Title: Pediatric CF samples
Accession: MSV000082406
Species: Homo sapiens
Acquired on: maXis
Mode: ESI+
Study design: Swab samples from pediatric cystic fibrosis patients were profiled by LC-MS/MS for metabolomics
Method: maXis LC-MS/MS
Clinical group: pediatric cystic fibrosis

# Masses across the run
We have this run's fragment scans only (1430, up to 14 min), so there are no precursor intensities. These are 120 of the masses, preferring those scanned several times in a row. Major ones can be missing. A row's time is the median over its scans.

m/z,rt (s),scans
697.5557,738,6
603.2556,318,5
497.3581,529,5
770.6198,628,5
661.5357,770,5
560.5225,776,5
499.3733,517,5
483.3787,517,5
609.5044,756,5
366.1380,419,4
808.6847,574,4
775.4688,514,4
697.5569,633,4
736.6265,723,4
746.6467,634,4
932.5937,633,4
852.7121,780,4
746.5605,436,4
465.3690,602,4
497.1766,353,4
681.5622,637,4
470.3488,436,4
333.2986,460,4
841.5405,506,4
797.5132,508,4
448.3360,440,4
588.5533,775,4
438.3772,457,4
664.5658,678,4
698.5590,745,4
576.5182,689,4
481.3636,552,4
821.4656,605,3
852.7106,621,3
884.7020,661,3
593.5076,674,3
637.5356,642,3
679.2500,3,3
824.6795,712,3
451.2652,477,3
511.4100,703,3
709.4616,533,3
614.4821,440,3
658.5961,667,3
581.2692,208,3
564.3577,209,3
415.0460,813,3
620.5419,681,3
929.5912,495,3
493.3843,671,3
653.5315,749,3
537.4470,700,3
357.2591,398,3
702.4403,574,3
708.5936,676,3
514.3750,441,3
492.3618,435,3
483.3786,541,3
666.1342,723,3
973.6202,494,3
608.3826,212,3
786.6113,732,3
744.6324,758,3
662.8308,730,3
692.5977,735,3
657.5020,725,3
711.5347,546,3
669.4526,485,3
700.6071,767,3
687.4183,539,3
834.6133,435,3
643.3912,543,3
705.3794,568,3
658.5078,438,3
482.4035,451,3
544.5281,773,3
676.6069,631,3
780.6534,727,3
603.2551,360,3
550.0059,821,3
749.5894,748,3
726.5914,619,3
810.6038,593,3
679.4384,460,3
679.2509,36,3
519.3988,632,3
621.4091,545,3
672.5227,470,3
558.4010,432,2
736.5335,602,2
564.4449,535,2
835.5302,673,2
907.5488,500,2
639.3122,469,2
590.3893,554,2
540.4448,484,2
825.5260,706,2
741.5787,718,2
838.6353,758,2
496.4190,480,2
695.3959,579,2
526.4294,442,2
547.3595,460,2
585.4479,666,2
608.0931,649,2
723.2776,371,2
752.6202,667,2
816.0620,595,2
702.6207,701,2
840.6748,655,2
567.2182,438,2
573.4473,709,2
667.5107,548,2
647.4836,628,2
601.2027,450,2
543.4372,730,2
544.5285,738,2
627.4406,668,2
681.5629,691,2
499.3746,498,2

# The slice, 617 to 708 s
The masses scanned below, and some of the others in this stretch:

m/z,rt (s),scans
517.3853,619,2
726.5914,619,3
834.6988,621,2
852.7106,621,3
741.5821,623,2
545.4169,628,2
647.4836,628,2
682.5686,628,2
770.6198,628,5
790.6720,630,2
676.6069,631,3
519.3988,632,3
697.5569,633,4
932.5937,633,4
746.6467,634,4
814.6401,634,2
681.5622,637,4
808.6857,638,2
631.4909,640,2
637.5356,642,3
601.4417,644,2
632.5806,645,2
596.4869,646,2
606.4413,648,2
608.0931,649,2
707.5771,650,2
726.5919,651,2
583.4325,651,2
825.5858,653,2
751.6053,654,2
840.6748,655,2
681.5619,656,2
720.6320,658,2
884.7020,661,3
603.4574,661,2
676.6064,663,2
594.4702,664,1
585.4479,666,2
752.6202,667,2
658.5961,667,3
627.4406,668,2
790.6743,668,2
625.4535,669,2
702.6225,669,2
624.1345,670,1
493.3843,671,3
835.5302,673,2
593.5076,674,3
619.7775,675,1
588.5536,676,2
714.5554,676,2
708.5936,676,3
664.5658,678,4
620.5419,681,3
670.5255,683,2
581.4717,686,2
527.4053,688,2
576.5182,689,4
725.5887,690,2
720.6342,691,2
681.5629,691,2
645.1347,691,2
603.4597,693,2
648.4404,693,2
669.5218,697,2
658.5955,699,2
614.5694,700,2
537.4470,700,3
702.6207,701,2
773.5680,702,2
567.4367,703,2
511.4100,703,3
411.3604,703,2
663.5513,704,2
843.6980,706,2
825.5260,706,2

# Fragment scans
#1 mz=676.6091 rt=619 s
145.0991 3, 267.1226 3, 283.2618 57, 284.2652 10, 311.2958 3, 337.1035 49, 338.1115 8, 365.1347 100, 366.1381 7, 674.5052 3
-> Tentative composition C39H82NO7+.

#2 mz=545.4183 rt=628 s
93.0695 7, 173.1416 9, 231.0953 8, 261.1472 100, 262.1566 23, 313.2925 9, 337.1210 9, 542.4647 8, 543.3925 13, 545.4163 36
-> Tentative composition C34H57O5+.
Peak assignments: 93.0695: C7H9+; 261.1472: C16H21O3+; 262.1566: C16H22O3+•; 545.4163: C34H57O5+ (precursor)

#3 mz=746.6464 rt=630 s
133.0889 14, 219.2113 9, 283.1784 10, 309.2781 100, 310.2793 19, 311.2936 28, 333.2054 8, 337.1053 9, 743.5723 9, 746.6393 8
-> Tentative composition C43H88NO8+. This ion alone may not settle the call.
Peak assignments: 283.1784: C15H25NO4+•; 309.2781: C20H37O2+; 311.2936: C20H39O2+; 333.2054: C20H29O4+

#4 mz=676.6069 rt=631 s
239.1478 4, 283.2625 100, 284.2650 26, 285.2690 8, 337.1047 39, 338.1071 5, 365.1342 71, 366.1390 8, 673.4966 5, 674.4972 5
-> [M+NH4]+ of C39H78O7; probably CCCCCCCCCCCCCCCC(=O)OCCOCCOCCOCCOCCOCCCCCCCCCCCCC or a near isomer.

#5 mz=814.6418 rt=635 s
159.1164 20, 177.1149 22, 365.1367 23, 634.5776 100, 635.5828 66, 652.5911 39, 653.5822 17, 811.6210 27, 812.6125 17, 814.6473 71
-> Neutral losses: C6H10O5 to 652.5911, C6H12O6 to 634.5776. Fragments with one fitting formula: 159.1164 C12H15+. Formula: undetermined. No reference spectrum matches.

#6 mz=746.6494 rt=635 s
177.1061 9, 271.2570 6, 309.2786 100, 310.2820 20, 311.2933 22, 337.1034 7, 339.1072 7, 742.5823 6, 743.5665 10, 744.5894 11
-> Tentative composition C43H88NO8+. This ion alone may not settle the call.
Peak assignments: 309.2786: C20H37O2+; 311.2933: C20H39O2+

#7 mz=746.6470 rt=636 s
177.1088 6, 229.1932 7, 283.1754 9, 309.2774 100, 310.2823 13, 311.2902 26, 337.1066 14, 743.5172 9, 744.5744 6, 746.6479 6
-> Tentative composition C43H88NO8+. This ion alone may not settle the call.
Peak assignments: 283.1754: C12H27O7+; 309.2774: C20H37O2+; 746.6479: C43H88NO8+ (precursor)

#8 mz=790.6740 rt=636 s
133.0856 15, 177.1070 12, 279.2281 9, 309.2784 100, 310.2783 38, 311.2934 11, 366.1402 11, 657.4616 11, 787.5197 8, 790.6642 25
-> Tentative composition C45H92NO9+. A better scan would help confirm this.
Peak assignments: 309.2784: C20H37O2+; 311.2934: C20H39O2+

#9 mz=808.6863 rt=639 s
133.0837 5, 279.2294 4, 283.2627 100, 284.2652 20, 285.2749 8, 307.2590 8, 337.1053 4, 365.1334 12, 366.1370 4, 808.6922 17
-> Tentative composition C45H94NO10+.
Ranked candidates for C45H90O10 [M+NH4]+: CCCCCCCCCCCCCCCC(=O)OCCOCCOCCOCCOCCOCCOCCOCCOCCCCCCCCCCCCC: 48%; none of these: 52%
Peak assignments: 283.2627: C18H35O2+; 808.6922: C45H94NO10+ (precursor)

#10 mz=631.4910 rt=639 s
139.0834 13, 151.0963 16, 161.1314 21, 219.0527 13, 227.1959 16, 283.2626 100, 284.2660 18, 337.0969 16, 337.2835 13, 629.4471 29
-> Tentative composition C39H67O6+. A better scan would help confirm this.

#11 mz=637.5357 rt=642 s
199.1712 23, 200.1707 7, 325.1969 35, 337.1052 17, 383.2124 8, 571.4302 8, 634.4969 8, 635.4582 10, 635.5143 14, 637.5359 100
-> Tentative composition C39H73O6+. A better scan would help confirm this.

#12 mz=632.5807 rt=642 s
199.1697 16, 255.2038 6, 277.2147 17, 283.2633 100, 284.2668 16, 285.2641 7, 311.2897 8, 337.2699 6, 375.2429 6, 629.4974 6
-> C37H78NO6+; most likely C37H74O6 as [M+NH4]+. No structure assigned. Likely class: Fatty Acyls. A better scan would help confirm this.
Ranked candidates for C37H74O6 [M+NH4]+: CCCCCCCCCCCCCCCC(=O)OCCOCCOCCOCCOCCCCCCCCCCCCC: 45%; none of these: 55%
Peak assignments: 199.1697: C12H23O2+; 277.2147: C18H29O2+; 283.2633: C18H35O2+

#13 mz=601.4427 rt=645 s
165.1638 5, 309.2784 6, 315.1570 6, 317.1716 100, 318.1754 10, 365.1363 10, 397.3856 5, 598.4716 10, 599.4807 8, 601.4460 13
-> Tentative composition C37H61O6+. A better scan would help confirm this.

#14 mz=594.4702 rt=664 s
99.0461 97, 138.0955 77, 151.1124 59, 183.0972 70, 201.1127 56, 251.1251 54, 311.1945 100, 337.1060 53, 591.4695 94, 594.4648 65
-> Tentative composition C35H64NO6+.

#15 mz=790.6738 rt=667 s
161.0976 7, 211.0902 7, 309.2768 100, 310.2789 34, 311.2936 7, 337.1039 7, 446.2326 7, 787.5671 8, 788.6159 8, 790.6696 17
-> C45H92NO9+; most likely C45H88O9 as [M+NH4]+. No structure assigned. A better scan would help confirm this.
Ranked candidates for C45H88O9 [M+NH4]+: CCCCCCCCC=CCCCCCCCC(=O)OCCOCCOCCOCCOCCOCCOCCOCCCCCCCCCCCCC (in silico): 15%; none of these: 85%
Peak assignments: 309.2768: C20H37O2+; 311.2936: C20H39O2+; 790.6696: C45H92NO9+ (precursor)

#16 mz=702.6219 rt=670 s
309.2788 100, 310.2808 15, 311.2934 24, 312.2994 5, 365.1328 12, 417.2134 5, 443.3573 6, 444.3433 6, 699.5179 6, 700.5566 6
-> Tentative composition C41H84NO7+.
Peak assignments: 309.2788: C20H37O2+; 311.2934: C20H39O2+

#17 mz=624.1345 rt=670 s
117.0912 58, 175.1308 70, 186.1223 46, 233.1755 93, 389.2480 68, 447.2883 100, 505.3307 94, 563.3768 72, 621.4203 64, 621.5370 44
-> Fragments with one fitting formula: 117.0912 C6H13O2+. Formula: undetermined. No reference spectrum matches.

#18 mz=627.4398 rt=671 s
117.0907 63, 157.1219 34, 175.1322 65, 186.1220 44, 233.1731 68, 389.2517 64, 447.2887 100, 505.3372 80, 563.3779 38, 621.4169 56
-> Fragments with one fitting formula: 157.1219 C9H17O2+, 117.0907 C6H13O2+. Formula: undetermined. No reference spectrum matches.

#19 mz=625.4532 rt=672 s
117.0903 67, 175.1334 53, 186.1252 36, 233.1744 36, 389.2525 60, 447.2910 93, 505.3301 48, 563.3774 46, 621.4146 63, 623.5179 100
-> Formula: undetermined. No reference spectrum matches.

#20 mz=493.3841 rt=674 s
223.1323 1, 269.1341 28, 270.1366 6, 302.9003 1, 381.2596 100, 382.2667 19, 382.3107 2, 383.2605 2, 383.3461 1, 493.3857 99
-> C28H54NaO5+; most likely C28H54O5 as [M+Na]+. No structure assigned.
Ranked candidates for C28H54O5 [M+Na]+: 2-ethylhexyl 6-[6-(2-ethylhexoxy)-6-oxohexoxy]hexanoate, CCCCC(CC)COC(=O)CCCCCOCCCCCC(=O)OCC(CC)CCCC: 21%; CCCCC(CC)COC(=O)CC(OCC(CC)CCCC)C(=O)OCC(CC)CCCC (in silico): 3%; none of these: 76%
Peak assignments: 269.1341: C12H22NaO5+; 381.2596: C20H38NaO5+; 493.3857: C28H54NaO5+ (precursor)

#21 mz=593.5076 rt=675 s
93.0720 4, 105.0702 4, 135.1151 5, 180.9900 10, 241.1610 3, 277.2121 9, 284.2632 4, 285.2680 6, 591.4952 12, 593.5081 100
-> Tentative composition C35H70NaO5+. This ion alone may not settle the call.

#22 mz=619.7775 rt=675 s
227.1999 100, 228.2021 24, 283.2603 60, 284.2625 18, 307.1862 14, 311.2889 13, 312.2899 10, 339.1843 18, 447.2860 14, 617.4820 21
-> Formula: undetermined. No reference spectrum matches.

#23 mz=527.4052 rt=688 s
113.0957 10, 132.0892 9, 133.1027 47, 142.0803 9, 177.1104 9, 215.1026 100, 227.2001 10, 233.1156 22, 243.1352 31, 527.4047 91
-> Tentative composition C32H56NaO4+.
Peak assignments: 113.0957: C7H13O+; 215.1026: C12H16NaO2+; 227.2001: C14H27O2+; 233.1156: C14H17O3+; 243.1352: C14H20NaO2+; 527.4047: C32H56NaO4+ (precursor)

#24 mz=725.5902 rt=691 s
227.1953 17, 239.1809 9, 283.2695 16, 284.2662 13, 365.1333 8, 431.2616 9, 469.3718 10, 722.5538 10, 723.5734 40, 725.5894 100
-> Tentative composition C41H82NaO8+. This ion alone may not settle the call.

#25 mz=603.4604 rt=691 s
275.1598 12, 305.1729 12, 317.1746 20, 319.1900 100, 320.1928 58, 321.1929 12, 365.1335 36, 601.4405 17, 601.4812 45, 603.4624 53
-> Tentative composition C37H63O6+.

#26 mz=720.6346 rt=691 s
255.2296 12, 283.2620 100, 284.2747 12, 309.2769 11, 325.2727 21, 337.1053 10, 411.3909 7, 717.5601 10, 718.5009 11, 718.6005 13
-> Tentatively CCCCCCCCCCCCCCCC(=O)OCCOCCOCCOCCOCCOCCOCCCCCCCCCCCCC or a related isomer (C41H82O8, [M+NH4]+). A better scan would help confirm this.
Peak assignments: 283.2620: C18H35O2+; 309.2769: C20H37O2+; 325.2727: C20H37O3+

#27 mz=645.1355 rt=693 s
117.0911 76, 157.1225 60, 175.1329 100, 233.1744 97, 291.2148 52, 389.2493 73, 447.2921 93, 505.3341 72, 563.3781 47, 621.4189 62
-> Fragments with one fitting formula: 157.1225 C9H17O2+, 117.0911 C6H13O2+. Formula: undetermined. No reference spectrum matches.

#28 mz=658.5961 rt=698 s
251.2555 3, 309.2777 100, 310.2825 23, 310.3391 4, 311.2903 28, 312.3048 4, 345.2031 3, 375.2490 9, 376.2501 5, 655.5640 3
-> Ranked ion formulas (unconfirmed): C39H80NO6+, score 0.11. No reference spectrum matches.

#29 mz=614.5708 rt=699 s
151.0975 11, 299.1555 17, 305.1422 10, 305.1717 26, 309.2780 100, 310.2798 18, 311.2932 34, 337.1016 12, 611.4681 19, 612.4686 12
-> Tentative composition C37H76NO5+.
Peak assignments: 309.2780: C20H37O2+; 311.2932: C20H39O2+

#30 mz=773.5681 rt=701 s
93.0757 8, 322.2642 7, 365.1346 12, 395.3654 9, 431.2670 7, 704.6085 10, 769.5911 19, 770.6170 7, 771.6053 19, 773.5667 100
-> Formula: undetermined. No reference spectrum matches.

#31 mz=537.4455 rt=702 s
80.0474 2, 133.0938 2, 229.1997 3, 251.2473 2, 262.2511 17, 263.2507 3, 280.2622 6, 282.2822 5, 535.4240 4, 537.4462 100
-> Tentative composition C31H62NaO5+. This ion alone may not settle the call.

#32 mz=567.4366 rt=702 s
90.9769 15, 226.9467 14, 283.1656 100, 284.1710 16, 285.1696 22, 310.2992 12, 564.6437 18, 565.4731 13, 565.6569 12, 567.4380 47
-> Tentative composition C37H59O4+. A better scan would help confirm this. Some main peaks are unassigned, so the spectrum may be mixed.

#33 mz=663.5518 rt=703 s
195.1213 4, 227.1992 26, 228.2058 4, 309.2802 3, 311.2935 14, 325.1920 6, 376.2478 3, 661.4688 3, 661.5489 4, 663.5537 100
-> Tentative composition C41H75O6+. A better scan would help confirm this.
Peak assignments: 195.1213: C8H19O5+; 227.1992: C14H27O2+; 311.2935: C20H39O2+

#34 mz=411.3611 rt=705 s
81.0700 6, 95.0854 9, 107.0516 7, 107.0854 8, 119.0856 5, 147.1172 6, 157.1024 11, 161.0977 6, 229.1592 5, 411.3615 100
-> Tentative composition C29H47O+.

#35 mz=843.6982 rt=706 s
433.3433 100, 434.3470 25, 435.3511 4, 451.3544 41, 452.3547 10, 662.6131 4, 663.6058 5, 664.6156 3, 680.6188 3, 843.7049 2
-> Tentative composition C58H92NaO2+.

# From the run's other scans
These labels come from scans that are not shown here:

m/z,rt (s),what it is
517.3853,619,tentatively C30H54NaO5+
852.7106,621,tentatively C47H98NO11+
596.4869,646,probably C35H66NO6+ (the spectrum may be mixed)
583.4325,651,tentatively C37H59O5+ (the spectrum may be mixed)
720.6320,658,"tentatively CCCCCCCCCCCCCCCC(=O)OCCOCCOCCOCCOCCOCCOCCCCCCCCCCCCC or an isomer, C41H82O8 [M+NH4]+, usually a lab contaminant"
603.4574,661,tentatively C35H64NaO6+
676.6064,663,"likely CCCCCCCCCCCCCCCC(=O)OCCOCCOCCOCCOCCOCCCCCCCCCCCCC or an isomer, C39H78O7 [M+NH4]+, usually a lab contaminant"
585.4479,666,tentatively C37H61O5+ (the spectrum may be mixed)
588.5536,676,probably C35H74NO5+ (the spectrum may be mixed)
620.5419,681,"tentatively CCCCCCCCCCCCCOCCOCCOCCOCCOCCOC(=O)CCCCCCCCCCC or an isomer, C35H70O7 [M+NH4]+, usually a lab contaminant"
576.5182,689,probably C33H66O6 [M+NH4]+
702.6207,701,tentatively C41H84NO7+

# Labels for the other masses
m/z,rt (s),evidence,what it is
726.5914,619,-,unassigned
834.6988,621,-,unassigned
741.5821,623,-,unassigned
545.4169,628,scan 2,tentatively C34H57O5+
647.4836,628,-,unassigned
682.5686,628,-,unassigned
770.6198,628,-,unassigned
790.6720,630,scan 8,tentatively C45H92NO9+
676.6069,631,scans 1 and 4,"likely CCCCCCCCCCCCCCCC(=O)OCCOCCOCCOCCOCCOCCCCCCCCCCCCC or an isomer, C39H78O7 [M+NH4]+, usually a lab contaminant"
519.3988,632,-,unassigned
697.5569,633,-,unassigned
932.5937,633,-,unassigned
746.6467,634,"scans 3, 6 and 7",tentatively C43H88NO8+
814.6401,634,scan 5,unassigned
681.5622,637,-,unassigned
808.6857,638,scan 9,tentatively C45H94NO10+
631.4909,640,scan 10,tentatively C39H67O6+
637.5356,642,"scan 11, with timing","tentatively C39H73O6+, though it may just be [M+Na]+ of the molecule that gives 632.5806 (C37H74O6)"
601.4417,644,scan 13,tentatively C37H61O6+
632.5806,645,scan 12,probably C37H74O6 [M+NH4]+
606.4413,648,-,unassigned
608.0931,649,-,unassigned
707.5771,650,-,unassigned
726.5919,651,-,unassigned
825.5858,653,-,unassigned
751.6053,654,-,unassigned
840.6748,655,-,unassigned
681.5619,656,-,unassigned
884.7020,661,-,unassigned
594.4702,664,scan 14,tentatively C35H64NO6+
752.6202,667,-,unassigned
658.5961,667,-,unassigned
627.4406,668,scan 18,unassigned
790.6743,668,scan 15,probably C45H88O9 [M+NH4]+
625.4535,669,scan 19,unassigned
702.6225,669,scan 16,tentatively C41H84NO7+
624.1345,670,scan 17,unassigned
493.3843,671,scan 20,probably C28H54O5 [M+Na]+
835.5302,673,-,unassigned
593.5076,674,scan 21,tentatively C35H70NaO5+
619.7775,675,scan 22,unassigned
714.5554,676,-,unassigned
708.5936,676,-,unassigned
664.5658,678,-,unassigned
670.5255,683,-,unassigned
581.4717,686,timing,probably [M+Na]+ of the molecule that gives 576.5182 (C33H66O6)
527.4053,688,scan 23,tentatively C32H56NaO4+
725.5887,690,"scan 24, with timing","probably [M+Na]+ of the molecule that gives 720.6342 (C41H82O8), usually a lab contaminant"
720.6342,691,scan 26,"tentatively CCCCCCCCCCCCCCCC(=O)OCCOCCOCCOCCOCCOCCOCCCCCCCCCCCCC or an isomer, C41H82O8 [M+NH4]+, usually a lab contaminant"
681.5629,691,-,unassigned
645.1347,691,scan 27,unassigned
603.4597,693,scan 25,tentatively C37H63O6+
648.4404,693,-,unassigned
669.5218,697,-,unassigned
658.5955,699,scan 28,unassigned
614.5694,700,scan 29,tentatively C37H76NO5+
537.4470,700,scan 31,tentatively C31H62NaO5+
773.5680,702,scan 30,unassigned
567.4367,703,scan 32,tentatively C37H59O4+ (the spectrum may be mixed)
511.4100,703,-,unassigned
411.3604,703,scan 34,tentatively C29H47O+
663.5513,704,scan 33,tentatively C41H75O6+
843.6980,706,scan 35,tentatively C58H92NaO2+
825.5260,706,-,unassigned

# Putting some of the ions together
- At 689 s, 2 masses probably come from one molecule, C33H66O6: 576.5182 [M+NH4]+ and 581.4717 [M+Na]+.
- At 691 s, 2 masses probably come from one molecule, tentatively CCCCCCCCCCCCCCCC(=O)OCCOCCOCCOCCOCCOCCOCCCCCCCCCCCCC or an isomer (C41H82O8), usually a lab contaminant: 720.6342 [M+NH4]+ and 725.5887 [M+Na]+.